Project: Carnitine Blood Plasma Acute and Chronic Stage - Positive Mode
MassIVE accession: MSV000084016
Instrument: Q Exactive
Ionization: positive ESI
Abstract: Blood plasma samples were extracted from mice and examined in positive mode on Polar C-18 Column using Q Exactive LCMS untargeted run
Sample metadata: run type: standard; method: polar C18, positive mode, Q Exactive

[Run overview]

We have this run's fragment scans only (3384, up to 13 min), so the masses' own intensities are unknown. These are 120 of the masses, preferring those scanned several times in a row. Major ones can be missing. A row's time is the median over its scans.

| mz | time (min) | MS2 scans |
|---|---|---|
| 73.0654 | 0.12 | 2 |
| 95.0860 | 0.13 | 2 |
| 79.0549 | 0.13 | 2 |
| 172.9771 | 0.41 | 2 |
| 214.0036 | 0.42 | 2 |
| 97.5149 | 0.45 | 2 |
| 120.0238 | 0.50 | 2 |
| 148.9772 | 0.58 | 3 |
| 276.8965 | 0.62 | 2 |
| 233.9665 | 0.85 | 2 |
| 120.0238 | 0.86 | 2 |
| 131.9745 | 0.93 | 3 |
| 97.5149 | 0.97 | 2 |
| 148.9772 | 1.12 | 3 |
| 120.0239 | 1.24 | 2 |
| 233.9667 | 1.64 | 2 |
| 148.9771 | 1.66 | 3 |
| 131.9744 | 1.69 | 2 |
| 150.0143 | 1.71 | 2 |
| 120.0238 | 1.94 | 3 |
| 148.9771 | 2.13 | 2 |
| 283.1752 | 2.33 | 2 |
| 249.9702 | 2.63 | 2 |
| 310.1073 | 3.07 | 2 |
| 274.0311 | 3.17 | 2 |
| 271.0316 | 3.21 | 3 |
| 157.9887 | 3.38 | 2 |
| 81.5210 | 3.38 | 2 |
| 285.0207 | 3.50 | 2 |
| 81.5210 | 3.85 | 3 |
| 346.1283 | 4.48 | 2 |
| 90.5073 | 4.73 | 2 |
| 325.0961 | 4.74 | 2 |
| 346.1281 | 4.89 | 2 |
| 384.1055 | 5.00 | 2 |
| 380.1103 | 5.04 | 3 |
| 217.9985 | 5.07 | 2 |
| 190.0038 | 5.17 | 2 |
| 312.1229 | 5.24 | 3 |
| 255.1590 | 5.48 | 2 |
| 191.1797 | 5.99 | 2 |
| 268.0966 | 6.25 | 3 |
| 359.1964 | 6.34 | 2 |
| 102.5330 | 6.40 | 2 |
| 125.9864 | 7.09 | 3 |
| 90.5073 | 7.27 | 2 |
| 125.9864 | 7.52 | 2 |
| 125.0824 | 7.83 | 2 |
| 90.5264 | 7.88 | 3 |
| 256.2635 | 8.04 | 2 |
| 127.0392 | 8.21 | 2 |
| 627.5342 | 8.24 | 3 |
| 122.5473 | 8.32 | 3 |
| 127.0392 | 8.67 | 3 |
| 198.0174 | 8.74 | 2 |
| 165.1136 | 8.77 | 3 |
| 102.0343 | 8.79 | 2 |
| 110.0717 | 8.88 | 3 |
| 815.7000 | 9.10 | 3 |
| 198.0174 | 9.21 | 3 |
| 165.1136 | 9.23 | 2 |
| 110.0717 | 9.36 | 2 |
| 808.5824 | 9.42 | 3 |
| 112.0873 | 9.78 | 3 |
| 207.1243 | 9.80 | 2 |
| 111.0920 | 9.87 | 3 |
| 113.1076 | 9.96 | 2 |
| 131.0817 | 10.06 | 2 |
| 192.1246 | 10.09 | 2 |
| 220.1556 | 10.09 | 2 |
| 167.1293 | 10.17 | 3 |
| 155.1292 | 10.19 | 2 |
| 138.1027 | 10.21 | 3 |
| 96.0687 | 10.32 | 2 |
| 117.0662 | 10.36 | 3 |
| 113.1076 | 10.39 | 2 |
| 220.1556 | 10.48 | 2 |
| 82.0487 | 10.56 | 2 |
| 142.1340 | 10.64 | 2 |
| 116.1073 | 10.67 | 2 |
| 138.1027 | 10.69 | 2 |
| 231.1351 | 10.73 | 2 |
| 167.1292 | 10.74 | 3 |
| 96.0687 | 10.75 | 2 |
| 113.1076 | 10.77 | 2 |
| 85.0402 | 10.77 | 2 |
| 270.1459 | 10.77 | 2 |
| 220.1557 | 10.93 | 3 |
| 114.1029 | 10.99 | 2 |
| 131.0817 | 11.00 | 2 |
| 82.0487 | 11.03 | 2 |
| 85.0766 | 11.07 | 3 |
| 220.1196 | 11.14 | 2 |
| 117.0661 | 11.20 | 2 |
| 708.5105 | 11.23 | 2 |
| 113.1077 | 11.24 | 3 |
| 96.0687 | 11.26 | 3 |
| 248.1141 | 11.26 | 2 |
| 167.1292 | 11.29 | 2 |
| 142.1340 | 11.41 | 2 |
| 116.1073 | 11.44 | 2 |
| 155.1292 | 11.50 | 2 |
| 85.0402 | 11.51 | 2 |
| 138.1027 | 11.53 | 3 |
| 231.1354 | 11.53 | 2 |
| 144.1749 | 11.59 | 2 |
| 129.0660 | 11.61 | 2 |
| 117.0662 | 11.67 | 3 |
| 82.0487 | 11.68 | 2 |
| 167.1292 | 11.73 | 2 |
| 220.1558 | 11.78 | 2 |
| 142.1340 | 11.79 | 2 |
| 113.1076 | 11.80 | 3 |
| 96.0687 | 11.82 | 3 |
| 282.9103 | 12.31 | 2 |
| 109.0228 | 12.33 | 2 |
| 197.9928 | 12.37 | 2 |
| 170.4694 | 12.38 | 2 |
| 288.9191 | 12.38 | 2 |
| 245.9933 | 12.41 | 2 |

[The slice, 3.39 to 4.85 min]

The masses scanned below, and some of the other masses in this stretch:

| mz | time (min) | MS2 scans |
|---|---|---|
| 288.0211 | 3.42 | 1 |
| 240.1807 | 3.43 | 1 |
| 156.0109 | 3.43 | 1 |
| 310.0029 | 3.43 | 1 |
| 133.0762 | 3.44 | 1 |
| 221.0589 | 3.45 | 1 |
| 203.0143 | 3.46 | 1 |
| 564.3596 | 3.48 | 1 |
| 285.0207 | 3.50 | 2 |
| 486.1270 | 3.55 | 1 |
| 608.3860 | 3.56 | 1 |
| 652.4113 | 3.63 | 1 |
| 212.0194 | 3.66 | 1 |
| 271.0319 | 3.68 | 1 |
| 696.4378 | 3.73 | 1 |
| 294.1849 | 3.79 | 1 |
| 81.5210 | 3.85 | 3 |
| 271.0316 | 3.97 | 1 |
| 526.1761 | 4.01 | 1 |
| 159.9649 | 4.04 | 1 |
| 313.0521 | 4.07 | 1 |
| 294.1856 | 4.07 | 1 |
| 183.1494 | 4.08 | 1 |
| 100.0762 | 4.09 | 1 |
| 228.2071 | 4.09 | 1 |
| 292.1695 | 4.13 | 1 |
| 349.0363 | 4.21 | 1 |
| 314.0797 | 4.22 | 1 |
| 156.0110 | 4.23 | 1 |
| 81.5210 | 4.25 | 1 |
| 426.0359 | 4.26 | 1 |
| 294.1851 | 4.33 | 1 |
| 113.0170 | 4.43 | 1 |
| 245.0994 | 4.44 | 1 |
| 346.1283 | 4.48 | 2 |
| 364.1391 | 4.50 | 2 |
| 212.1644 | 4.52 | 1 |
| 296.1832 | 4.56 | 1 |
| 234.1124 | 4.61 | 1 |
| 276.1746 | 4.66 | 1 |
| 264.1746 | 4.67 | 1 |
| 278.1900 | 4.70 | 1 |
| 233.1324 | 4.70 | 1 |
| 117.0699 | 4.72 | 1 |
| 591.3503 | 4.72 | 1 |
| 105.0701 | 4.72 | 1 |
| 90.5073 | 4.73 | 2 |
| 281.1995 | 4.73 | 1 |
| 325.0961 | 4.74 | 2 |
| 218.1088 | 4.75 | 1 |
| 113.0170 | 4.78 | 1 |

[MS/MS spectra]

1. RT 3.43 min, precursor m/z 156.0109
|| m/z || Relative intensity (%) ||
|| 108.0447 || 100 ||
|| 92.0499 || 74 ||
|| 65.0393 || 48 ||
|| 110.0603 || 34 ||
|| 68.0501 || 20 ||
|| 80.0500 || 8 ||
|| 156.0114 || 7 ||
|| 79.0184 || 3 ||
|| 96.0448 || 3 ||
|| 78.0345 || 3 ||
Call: Composition C6H6NO2S+; not identified further. (p = 1.00). Class: Benzene and substituted derivatives.
Peaks: 65.0393 C5H5+ (CHNO2S lost) | 68.0501 C4H6N+ (C2O2S lost) | 80.0500 C5H6N+ (CO2S lost) | 92.0499 C6H6N+ (O2S lost) | 108.0447 C6H6NO+ (OS lost) | 156.0114 C6H6NO2S+ (precursor)

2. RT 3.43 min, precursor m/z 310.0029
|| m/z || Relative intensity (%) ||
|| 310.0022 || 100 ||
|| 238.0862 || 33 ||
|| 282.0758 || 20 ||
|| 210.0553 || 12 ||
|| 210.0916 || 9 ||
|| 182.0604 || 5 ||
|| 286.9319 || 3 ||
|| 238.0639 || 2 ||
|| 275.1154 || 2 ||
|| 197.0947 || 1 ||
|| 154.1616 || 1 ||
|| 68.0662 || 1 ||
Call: Composition C10H10ClN3NaO3S+; not identified further. This ion alone may not settle the call.

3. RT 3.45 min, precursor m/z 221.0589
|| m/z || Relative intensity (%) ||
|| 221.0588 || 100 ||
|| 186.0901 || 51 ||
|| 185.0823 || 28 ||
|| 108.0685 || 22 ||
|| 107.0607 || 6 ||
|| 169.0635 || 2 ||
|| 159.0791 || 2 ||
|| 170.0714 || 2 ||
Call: Likely formula C10H9ClN4 ([M+H]+, ion C10H10ClN4+). (p = 0.98).
Peaks: 107.0607 C6H7N2+ (C4H3ClN2 lost) | 108.0685 C6H8N2+• | 185.0823 C10H9N4+ (HCl lost) | 186.0901 C10H10N4+• | 221.0588 C10H10ClN4+ (precursor)
Candidates for C10H9ClN4 [M+H]+, with the chance of each: 4-N-(6-chloropyridazin-3-yl)benzene-1,4-diamine, Nc1ccc(Nc2ccc(Cl)nn2)cc1: 0.18 | 4-N-(5-chloropyrimidin-2-yl)benzene-1,4-diamine, Nc1ccc(Nc2ncc(Cl)cn2)cc1: 0.04 | Nc1ccc(Nc2nccc(Cl)n2)cc1 (in silico): 0.03 | something else: 0.75

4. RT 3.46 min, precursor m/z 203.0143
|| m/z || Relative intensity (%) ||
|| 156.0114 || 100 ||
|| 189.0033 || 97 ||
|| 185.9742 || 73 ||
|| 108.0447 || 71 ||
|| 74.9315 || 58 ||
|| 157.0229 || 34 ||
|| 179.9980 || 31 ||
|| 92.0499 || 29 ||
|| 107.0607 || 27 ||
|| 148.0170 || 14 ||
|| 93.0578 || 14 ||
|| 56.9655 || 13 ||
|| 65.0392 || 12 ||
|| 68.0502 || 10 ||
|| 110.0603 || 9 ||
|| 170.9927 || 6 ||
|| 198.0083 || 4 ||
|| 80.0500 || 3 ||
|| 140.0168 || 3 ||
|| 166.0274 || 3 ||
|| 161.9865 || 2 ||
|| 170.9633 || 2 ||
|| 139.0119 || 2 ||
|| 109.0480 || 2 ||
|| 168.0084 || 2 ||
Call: Low-mass fragments fit 108.0447 C6H6NO+, 107.0607 C6H7N2+, 68.0502 C4H6N+, 65.0392 C5H5+.

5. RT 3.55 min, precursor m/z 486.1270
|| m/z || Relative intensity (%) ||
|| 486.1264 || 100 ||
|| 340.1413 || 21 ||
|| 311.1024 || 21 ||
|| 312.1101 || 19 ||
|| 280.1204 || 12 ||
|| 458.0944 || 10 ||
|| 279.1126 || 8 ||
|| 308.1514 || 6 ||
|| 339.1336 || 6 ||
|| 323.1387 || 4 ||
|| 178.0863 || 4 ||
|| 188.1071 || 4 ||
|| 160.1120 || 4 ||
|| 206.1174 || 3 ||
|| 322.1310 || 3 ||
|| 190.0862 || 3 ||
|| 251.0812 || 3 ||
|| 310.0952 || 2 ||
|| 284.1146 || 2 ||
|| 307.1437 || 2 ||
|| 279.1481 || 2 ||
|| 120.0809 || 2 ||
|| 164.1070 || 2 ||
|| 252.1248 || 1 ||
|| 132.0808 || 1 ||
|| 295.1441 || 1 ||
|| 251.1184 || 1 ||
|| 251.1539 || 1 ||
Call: Mass differences fit C6H8O6 to 310.0952. Low-mass fragments fit 160.1120 C11H14N+, 132.0808 C9H10N+, 120.0809 C8H10N+.

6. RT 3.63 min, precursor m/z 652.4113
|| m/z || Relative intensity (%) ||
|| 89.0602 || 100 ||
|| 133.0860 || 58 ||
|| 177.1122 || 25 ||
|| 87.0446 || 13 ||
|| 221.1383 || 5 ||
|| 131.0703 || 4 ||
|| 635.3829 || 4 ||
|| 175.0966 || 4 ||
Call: C28H58O15, [M+NH4]+: HO-PEG14-OH or an isomer (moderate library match). OCCOCCOCCOCCOCCOCCOCCOCCOCCOCCOCCOCCOCCOCCO.
Peaks: 87.0446 C4H7O2+ | 89.0602 C4H9O2+ | 131.0703 C6H11O3+ | 133.0860 C6H13O3+ | 175.0966 C8H15O4+ | 177.1122 C8H17O4+ | 221.1383 C10H21O5+

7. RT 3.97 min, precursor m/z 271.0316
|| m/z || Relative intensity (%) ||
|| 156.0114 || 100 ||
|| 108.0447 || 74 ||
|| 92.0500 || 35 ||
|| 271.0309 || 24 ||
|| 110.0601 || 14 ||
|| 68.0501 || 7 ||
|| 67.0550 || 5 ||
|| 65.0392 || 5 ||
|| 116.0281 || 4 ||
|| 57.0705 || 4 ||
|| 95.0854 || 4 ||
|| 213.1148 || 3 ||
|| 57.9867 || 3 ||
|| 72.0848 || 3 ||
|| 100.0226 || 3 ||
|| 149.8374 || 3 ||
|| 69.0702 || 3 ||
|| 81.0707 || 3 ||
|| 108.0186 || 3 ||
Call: Level 2: sulfamethizole | C9H10N4O2S2 | [M+H]+ | Cc1nnc(NS(=O)(=O)c2ccc(N)cc2)s1 Regioisomers cannot be ruled out by MS2. Class: Benzenoids > Benzene and substituted derivatives.
Peaks: 65.0392 C5H5+ | 68.0501 C4H6N+ | 92.0500 C6H6N+ (*c1ccc(N)cc1) | 108.0447 C6H6NO+ (C3H5N3OS2 lost) | 110.0601 C6H8NO+ (C3H3N3OS2 lost) | 116.0281 C3H6N3S+ (C6H5NO2S lost) | 156.0114 C6H6NO2S+ (*S(=O)(=O)c1ccc(N)cc1) | 271.0309 C9H11N4O2S2+ (precursor)

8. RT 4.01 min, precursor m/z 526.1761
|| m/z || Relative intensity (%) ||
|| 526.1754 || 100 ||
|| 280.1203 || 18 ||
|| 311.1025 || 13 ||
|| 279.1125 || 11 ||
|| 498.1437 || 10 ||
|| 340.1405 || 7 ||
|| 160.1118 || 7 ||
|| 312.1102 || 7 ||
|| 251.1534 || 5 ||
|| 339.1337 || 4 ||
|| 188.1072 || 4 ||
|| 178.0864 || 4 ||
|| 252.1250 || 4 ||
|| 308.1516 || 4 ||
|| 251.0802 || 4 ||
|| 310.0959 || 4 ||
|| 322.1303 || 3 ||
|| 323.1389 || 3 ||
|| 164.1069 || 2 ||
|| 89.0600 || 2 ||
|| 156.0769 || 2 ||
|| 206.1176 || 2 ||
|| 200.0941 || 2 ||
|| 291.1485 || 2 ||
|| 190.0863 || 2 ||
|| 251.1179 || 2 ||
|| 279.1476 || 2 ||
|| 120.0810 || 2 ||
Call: Low-mass fragments fit 156.0769 C6H10N3O2+, 120.0810 C8H10N+, 89.0600 C4H9O2+.

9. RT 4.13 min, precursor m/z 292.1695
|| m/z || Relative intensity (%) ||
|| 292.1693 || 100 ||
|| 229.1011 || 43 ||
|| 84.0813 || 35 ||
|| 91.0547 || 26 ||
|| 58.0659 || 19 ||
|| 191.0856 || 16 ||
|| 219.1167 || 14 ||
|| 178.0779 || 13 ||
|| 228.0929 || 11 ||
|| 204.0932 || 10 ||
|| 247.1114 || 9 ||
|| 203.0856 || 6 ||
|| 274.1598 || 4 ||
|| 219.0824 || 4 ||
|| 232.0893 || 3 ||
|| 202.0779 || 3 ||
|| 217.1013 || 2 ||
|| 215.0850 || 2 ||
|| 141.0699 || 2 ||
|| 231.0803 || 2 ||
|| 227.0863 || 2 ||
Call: Likely formula C20H21NO ([M+H]+, ion C20H22NO+). (p = 0.92). Class: Dibenzocycloheptenes.
Peaks: 58.0659 C3H8N+ | 84.0813 C5H10N+ | 91.0547 C7H7+ | 141.0699 C11H9+ (C9H13NO lost) | 178.0779 C14H10+• | 191.0856 C15H11+ (C5H11NO lost) | 203.0856 C16H11+ (C4H11NO lost) | 204.0932 C16H12+• | 217.1013 C17H13+ (C3H9NO lost) | 219.1167 C17H15+ (C3H7NO lost) | 229.1011 C18H13+ | 274.1598 C20H20N+ (H2O lost) | 292.1693 C20H22NO+ (precursor)
Candidates for C20H21NO [M+H]+, with the chance of each: CN(C)CCC=C1c2ccccc2C2OC2c2ccccc21: 0.24 | CN(C)CCC=C1c2ccccc2CC(=O)c2ccccc21 (in silico): 0.14 | something else: 0.62

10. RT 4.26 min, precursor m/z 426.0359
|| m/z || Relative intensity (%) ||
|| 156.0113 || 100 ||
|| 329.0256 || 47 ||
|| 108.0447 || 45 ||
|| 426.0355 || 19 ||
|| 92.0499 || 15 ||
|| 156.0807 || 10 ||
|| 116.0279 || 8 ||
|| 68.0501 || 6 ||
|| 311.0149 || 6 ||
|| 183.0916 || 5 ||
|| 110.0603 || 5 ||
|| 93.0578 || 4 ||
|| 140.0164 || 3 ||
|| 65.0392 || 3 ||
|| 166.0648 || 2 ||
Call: Likely formula C15H15N5O4S3 ([M+H]+, ion C15H16N5O4S3+). (p = 1.00). Class: Benzene and substituted derivatives.
Peaks: 68.0501 C4H6N+ | 92.0499 C6H6N+ | 108.0447 C6H6NO+ | 110.0603 C6H8NO+ | 116.0279 C3H6N3S+ | 156.0113 C6H6NO2S+ | 156.0807 C11H10N+ | 329.0256 C10H11N5O4S2+• | 426.0355 C15H16N5O4S3+ (precursor)
Candidates for C15H15N5O4S3 [M+H]+, with the chance of each: Cc1nnc(NS(=O)(=O)c2ccc(NS(=O)(=O)c3ccc(N)cc3)cc2)s1 (in silico): 0.22 | something else: 0.78

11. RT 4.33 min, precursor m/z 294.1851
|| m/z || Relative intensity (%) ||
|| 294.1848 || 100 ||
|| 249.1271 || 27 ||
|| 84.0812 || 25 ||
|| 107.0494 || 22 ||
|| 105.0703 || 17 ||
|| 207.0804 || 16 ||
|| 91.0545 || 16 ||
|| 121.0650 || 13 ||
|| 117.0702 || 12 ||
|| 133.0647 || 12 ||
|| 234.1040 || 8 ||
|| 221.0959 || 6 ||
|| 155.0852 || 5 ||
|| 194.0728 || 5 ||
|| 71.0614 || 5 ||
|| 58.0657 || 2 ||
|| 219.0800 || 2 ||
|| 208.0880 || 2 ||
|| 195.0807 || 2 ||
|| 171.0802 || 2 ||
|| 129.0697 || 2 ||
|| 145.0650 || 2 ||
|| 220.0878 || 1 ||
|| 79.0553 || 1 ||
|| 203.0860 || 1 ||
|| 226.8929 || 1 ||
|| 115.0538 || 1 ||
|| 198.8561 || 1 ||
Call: Likely formula C20H23NO ([M+H]+, ion C20H24NO+). (p = 0.98). Class: Dibenzocycloheptenes.
Peaks: 58.0657 C3H8N+ | 79.0553 C6H7+ | 84.0812 C5H10N+ | 91.0545 C7H7+ | 105.0703 C8H9+ (C12H15NO lost) | 107.0494 C7H7O+ (C13H17N lost) | 115.0538 C9H7+ (C11H17NO lost) | 117.0702 C9H9+ (C11H15NO lost) | 121.0650 C8H9O+ (C12H15N lost) | 129.0697 C10H9+ (C10H15NO lost) | 133.0647 C9H9O+ (C11H15N lost) | 145.0650 C10H9O+ (C10H15N lost) | 155.0852 C12H11+ (C8H13NO lost) | 171.0802 C12H11O+ (C8H13N lost) | 194.0728 C14H10O+• | 195.0807 C14H11O+ (C6H13N lost) | 207.0804 C15H11O+ (C5H13N lost) | 221.0959 C16H13O+ (C4H11N lost) | 234.1040 C17H14O+• | 294.1848 C20H24NO+ (precursor)

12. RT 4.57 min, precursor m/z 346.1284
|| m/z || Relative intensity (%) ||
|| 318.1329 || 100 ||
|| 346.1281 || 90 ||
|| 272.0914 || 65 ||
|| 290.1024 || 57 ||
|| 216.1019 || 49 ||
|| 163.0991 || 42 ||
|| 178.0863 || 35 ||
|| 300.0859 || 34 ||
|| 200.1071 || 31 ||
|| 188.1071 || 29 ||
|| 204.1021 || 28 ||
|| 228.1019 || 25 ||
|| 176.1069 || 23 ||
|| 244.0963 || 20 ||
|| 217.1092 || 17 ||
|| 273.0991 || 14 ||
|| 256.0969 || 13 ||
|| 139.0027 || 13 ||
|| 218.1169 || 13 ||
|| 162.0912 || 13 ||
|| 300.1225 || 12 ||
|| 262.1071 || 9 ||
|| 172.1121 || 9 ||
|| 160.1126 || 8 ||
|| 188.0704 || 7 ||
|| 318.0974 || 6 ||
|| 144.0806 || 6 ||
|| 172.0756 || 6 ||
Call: Composition C18H20NO6+; not identified further. (p = 0.99).
Peaks: 144.0806 C10H10N+ | 160.1126 C11H14N+ (C7H6O6 lost) | 162.0912 C10H12NO+ (C8H8O5 lost) | 163.0991 C10H13NO+• | 172.0756 C11H10NO+ (C7H10O5 lost) | 172.1121 C12H14N+ (C6H6O6 lost) | 176.1069 C11H14NO+ (C7H6O5 lost) | 178.0863 C10H12NO2+ (C8H8O4 lost) | 188.0704 C11H10NO2+ (C7H10O4 lost) | 188.1071 C12H14NO+ (C6H6O5 lost) | 200.1071 C13H14NO+ (C5H6O5 lost) | 204.1021 C12H14NO2+ (C6H6O4 lost) | 216.1019 C13H14NO2+ (C5H6O4 lost) | 228.1019 C14H14NO2+ (C4H6O4 lost) | 256.0969 C15H14NO3+ (C3H6O3 lost) | 290.1024 C15H16NO5+ (C3H4O lost) | 318.0974 C16H16NO6+ (C2H4 lost) | 346.1281 C18H20NO6+ (precursor)

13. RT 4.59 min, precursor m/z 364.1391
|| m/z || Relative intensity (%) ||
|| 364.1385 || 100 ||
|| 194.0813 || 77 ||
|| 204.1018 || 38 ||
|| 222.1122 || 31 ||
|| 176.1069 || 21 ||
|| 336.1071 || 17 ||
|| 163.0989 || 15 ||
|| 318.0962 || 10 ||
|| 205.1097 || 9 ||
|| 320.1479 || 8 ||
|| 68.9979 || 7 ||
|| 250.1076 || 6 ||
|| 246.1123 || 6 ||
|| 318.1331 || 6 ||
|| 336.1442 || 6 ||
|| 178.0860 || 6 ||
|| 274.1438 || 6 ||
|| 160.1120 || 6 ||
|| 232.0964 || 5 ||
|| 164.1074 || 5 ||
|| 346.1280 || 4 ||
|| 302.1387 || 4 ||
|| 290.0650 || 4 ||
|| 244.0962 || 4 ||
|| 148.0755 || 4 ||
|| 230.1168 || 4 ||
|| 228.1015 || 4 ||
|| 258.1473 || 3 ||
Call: Composition C18H22NO7+; not identified further. (p = 0.97).
Peaks: 68.9979 C3HO2+ | 148.0755 C9H10NO+ | 160.1120 C11H14N+ | 163.0989 C10H13NO+• | 164.1074 C10H14NO+ | 176.1069 C11H14NO+ (C7H8O6 lost) | 178.0860 C10H12NO2+ (C8H10O5 lost) | 194.0813 C10H12NO3+ (C8H10O4 lost) | 204.1018 C12H14NO2+ (C6H8O5 lost) | 205.1097 C12H15NO2+• | 222.1122 C12H16NO3+ (C6H6O4 lost) | 246.1123 C14H16NO3+ (C4H6O4 lost) | 250.1076 C13H16NO4+ (C5H6O3 lost) | 274.1438 C16H20NO3+ (C2H2O4 lost) | 302.1387 C17H20NO4+ (CH2O3 lost) | 336.1442 C17H22NO6+ (CO lost) | 364.1385 C18H22NO7+ (precursor)

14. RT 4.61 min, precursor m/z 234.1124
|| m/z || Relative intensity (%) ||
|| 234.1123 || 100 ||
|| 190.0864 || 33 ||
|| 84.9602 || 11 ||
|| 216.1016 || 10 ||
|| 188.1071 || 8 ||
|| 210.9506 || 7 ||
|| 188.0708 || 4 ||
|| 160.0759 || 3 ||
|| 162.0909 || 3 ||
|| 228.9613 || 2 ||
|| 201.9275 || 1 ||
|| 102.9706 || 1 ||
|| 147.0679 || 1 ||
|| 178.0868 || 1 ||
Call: Composition C13H16NO3+; not identified further. (p = 1.00).
Peaks: 160.0759 C10H10NO+ (C3H6O2 lost) | 162.0909 C10H12NO+ (C3H4O2 lost) | 188.0708 C11H10NO2+ (C2H6O lost) | 188.1071 C12H14NO+ (CH2O2 lost) | 190.0864 C11H12NO2+ (C2H4O lost) | 216.1016 C13H14NO2+ (H2O lost) | 234.1123 C13H16NO3+ (precursor)
Candidates, with the chance of each: 6-hydroxy-2-[(2S)-2-hydroxypropyl]-1-methylquinolin-4-one, CC(O)Cc1cc(=O)c2cc(O)ccc2n1C as [M+H]+: 0.12 | CC1C=CCc2nc(O)c3c(c21)OCC(O)C3 as [M+H]+: 0.11 | O=C1CCc2c1c(CCCO)cn(CCO)c2=O as [M+H-H2O]+: 0.04 | something else: 0.73

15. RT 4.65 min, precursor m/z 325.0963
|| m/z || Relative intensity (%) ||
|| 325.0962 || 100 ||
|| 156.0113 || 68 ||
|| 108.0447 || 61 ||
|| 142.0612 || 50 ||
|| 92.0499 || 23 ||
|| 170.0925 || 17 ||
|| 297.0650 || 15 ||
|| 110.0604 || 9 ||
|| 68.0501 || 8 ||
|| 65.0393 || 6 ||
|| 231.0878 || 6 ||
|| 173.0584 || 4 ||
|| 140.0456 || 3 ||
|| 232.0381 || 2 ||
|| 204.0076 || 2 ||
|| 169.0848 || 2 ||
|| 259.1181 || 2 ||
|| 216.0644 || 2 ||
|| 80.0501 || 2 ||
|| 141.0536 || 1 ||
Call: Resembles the [M+H]+ spectrum of sulfacytine (CCn1ccc(NS(=O)(=O)c2ccc(N)cc2)nc1=O, m/z 295.0859); the precursor differs by +CH2O. 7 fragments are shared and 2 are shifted. So [M+H]+ of C13H16N4O4S. The scaffold is a hypothesis.
Peaks: 65.0393 C5H5+ | 68.0501 C4H6N+ | 80.0501 C5H6N+ | 92.0499 C6H6N+ | 108.0447 C6H6NO+ | 110.0604 C6H8NO+ | 142.0612 C5H8N3O2+ (C8H9NO2S lost) | 156.0113 C6H6NO2S+ (C7H11N3O2 lost) | 170.0925 C7H12N3O2+ (C6H5NO2S lost) | 325.0962 C13H17N4O4S+ (precursor)

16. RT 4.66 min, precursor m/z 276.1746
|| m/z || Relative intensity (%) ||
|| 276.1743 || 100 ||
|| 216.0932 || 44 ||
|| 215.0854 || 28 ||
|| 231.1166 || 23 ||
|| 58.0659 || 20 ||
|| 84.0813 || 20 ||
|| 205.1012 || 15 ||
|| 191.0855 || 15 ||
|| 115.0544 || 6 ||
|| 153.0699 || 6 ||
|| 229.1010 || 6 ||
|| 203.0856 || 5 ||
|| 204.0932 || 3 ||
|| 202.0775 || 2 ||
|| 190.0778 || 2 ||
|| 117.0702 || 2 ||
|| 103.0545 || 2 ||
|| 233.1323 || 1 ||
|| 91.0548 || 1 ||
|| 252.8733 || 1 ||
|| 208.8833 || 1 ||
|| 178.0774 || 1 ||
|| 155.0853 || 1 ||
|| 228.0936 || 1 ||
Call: [M+H]+ of C20H21N, probably cyclobenzaprine, CN(C)CCC=C1c2ccccc2C=Cc2ccccc21. (p = 0.76). Class: Dibenzocycloheptenes.
Peaks: 58.0659 C3H8N+ dimethyliminium | 84.0813 C5H10N+ (C15H12 lost) | 115.0544 C9H7+ (C11H15N lost) | 117.0702 C9H9+ (C11H13N lost) | 153.0699 C12H9+ (C8H13N lost) | 191.0855 C15H11+ (C5H11N lost) | 203.0856 C16H11+ (*C=C1c2ccccc2C=Cc2ccccc21) | 205.1012 C16H13+ (*C=C1c2ccccc2C=Cc2ccccc21) | 216.0932 C17H12+• | 231.1166 C18H15+ (C2H7N lost) | 276.1743 C20H22N+ (precursor)
Candidates for C20H21N [M+H]+, with the chance of each: cyclobenzaprine, CN(C)CCC=C1c2ccccc2C=Cc2ccccc21: 0.76 | something else: 0.24

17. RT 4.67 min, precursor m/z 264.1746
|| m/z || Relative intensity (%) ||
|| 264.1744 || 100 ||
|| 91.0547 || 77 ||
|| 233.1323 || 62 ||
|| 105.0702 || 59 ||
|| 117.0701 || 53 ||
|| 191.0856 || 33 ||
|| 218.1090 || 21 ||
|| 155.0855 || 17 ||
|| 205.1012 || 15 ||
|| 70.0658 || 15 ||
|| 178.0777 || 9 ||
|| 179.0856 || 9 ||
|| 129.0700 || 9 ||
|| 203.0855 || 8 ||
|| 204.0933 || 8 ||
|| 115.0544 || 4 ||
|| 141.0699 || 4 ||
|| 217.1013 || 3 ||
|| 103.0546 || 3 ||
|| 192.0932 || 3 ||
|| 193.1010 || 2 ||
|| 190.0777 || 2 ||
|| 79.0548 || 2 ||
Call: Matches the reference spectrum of Nortriptyline. Formula C19H21N, ion [M+H]+, structure CNCCC=C1c2ccccc2CCc2ccccc21. (Dibenzocycloheptenes).
Peaks: 70.0658 C4H8N+ (C15H14 lost) | 79.0548 C6H7+ (C13H15N lost) | 91.0547 C7H7+ benzyl/tropylium | 103.0546 C8H7+ (C11H15N lost) | 105.0702 C8H9+ (C11H13N lost) | 115.0544 C9H7+ (C10H15N lost) | 117.0701 C9H9+ (C10H13N lost) | 129.0700 C10H9+ (C9H13N lost) | 141.0699 C11H9+ (C8H13N lost) | 155.0855 C12H11+ (C7H11N lost) | 178.0777 C14H10+• | 179.0856 C14H11+ (C5H11N lost) | 191.0856 C15H11+ (C4H11N lost) | 193.1010 C15H13+ (C4H9N lost) | 205.1012 C16H13+ (*C=C1c2ccccc2CCc2ccccc21) | 218.1090 C17H14+• | 233.1323 C18H17+ (CH5N lost) | 264.1744 C19H22N+ (precursor)

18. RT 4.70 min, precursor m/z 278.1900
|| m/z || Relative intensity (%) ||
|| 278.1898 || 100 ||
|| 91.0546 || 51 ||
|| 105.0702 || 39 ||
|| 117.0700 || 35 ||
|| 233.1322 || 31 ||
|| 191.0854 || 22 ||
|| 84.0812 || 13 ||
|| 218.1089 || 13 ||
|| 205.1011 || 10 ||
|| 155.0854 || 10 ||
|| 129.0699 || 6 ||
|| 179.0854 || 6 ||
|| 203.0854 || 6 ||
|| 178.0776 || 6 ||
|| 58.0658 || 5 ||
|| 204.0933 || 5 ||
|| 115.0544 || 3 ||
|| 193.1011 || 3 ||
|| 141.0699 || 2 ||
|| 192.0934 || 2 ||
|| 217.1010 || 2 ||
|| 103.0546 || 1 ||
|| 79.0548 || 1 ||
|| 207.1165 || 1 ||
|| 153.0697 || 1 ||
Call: Level 2: Amitriptyline | C20H23N | [M+H]+ | CN(C)CCC=C1c2ccccc2CCc2ccccc21. Class: Benzenoids > Dibenzocycloheptenes.
Peaks: 58.0658 C3H8N+ dimethyliminium | 84.0812 C5H10N+ (C15H14 lost) | 91.0546 C7H7+ benzyl/tropylium | 103.0546 C8H7+ (C12H17N lost) | 105.0702 C8H9+ (C12H15N lost) | 115.0544 C9H7+ (C11H17N lost) | 117.0700 C9H9+ (C11H15N lost) | 129.0699 C10H9+ (C10H15N lost) | 141.0699 C11H9+ (C9H15N lost) | 155.0854 C12H11+ (C8H13N lost) | 178.0776 C14H10+• | 179.0854 C14H11+ (C6H13N lost) | 191.0854 C15H11+ (C5H13N lost) | 193.1011 C15H13+ (C5H11N lost) | 205.1011 C16H13+ (*C=C1c2ccccc2CCc2ccccc21) | 207.1165 C16H15+ (*C=C1c2ccccc2CCc2ccccc21) | 218.1089 C17H14+• | 233.1322 C18H17+ (C2H7N lost) | 278.1898 C20H24N+ (precursor)

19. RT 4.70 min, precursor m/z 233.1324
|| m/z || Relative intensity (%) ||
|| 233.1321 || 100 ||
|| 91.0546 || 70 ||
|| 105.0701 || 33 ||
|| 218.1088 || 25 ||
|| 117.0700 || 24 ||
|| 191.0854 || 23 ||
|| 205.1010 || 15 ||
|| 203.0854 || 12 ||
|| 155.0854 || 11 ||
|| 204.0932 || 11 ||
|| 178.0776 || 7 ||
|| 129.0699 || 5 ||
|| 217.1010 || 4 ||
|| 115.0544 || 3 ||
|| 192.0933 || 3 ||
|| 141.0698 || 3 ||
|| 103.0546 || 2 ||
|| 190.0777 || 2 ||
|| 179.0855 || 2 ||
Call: Composition C18H17+; not identified further. (p = 1.00).
Peaks: 91.0546 C7H7+ (C11H10 lost) | 105.0701 C8H9+ (C10H8 lost) | 115.0544 C9H7+ (C9H10 lost) | 117.0700 C9H9+ (C9H8 lost) | 129.0699 C10H9+ (C8H8 lost) | 141.0698 C11H9+ (C7H8 lost) | 155.0854 C12H11+ (C6H6 lost) | 178.0776 C14H10+• | 191.0854 C15H11+ (C3H6 lost) | 203.0854 C16H11+ (C2H6 lost) | 204.0932 C16H12+• | 205.1010 C16H13+ (C2H4 lost) | 217.1010 C17H13+ (CH4 lost) | 218.1088 C17H14+• | 233.1321 C18H17+ (precursor)

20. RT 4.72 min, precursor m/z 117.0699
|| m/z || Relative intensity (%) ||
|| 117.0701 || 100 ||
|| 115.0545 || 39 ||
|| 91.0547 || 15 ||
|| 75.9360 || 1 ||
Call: Composition C9H9+; not identified further.

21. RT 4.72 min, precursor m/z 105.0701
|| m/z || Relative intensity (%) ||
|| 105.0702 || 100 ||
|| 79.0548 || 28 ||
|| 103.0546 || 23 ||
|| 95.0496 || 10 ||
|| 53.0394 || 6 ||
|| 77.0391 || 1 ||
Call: Composition C8H9+; not identified further. (p = 1.00).
Peaks: 53.0394 C4H5+ (C4H4 lost) | 79.0548 C6H7+ (C2H2 lost) | 105.0702 C8H9+ (precursor)

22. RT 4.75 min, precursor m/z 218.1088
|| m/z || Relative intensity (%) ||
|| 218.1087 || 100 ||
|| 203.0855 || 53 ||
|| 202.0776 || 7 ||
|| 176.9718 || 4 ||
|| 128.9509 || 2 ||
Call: Ranked ion formulas (unconfirmed): C12H13FN3+ 0.54. The first would be C12H12FN3 as [M+H]+.

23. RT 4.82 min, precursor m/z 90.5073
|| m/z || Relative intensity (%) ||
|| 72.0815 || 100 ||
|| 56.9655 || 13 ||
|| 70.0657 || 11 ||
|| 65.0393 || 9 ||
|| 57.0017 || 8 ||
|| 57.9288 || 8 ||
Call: Unknown.

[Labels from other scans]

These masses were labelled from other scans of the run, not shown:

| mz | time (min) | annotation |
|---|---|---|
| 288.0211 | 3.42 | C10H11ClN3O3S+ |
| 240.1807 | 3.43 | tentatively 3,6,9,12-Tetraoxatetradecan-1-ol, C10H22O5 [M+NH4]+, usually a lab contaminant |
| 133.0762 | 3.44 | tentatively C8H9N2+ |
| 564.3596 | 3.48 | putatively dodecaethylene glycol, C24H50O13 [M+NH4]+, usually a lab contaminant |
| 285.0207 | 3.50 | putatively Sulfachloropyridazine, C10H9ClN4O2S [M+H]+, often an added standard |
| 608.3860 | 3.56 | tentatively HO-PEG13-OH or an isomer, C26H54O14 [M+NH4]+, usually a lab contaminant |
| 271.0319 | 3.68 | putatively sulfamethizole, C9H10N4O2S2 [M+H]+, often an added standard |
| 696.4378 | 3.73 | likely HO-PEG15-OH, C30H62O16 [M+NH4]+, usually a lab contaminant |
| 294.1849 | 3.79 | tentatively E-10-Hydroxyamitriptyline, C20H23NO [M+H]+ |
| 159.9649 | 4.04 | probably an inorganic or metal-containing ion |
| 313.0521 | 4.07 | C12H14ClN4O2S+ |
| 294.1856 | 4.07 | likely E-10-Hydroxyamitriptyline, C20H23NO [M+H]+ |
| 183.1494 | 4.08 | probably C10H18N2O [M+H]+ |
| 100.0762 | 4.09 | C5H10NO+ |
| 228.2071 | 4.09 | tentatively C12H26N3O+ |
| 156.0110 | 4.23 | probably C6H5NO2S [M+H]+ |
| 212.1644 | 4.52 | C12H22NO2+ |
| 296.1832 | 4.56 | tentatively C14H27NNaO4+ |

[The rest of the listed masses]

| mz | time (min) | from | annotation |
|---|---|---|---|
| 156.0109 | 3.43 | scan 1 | C6H6NO2S+ |
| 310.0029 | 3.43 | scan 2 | probably C10H10ClN3NaO3S+ |
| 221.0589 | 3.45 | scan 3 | probably C10H9ClN4 [M+H]+ |
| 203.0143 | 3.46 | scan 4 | no label |
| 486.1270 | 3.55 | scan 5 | no label |
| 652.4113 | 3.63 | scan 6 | tentatively HO-PEG14-OH or an isomer, C28H58O15 [M+NH4]+, usually a lab contaminant |
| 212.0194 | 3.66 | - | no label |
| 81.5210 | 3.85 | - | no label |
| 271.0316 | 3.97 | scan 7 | putatively sulfamethizole, C9H10N4O2S2 [M+H]+, often an added standard |
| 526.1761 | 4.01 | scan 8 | no label |
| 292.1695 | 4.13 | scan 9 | probably C20H21NO [M+H]+ |
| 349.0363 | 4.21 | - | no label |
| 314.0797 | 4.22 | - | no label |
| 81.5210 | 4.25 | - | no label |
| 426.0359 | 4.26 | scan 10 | probably C15H15N5O4S3 [M+H]+ |
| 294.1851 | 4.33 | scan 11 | probably C20H23NO [M+H]+ |
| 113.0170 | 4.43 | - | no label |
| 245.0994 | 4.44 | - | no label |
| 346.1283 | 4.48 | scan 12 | C18H20NO6+ |
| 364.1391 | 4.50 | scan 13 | C18H22NO7+ |
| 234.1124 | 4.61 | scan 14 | C13H16NO3+ |
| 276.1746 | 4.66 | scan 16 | likely cyclobenzaprine, C20H21N [M+H]+ |
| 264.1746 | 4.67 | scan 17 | putatively Nortriptyline, C19H21N [M+H]+ |
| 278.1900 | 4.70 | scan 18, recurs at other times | putatively Amitriptyline, C20H23N [M+H]+ (perhaps background, or a peak's tail) |
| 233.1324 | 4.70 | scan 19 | C18H17+ |
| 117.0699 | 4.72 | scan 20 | probably C9H9+ |
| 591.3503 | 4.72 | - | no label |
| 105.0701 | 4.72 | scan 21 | C8H9+ |
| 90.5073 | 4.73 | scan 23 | no label |
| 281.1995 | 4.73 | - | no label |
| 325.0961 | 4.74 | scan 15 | probably C13H16N4O4S [M+H]+ |
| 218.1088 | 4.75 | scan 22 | no label |
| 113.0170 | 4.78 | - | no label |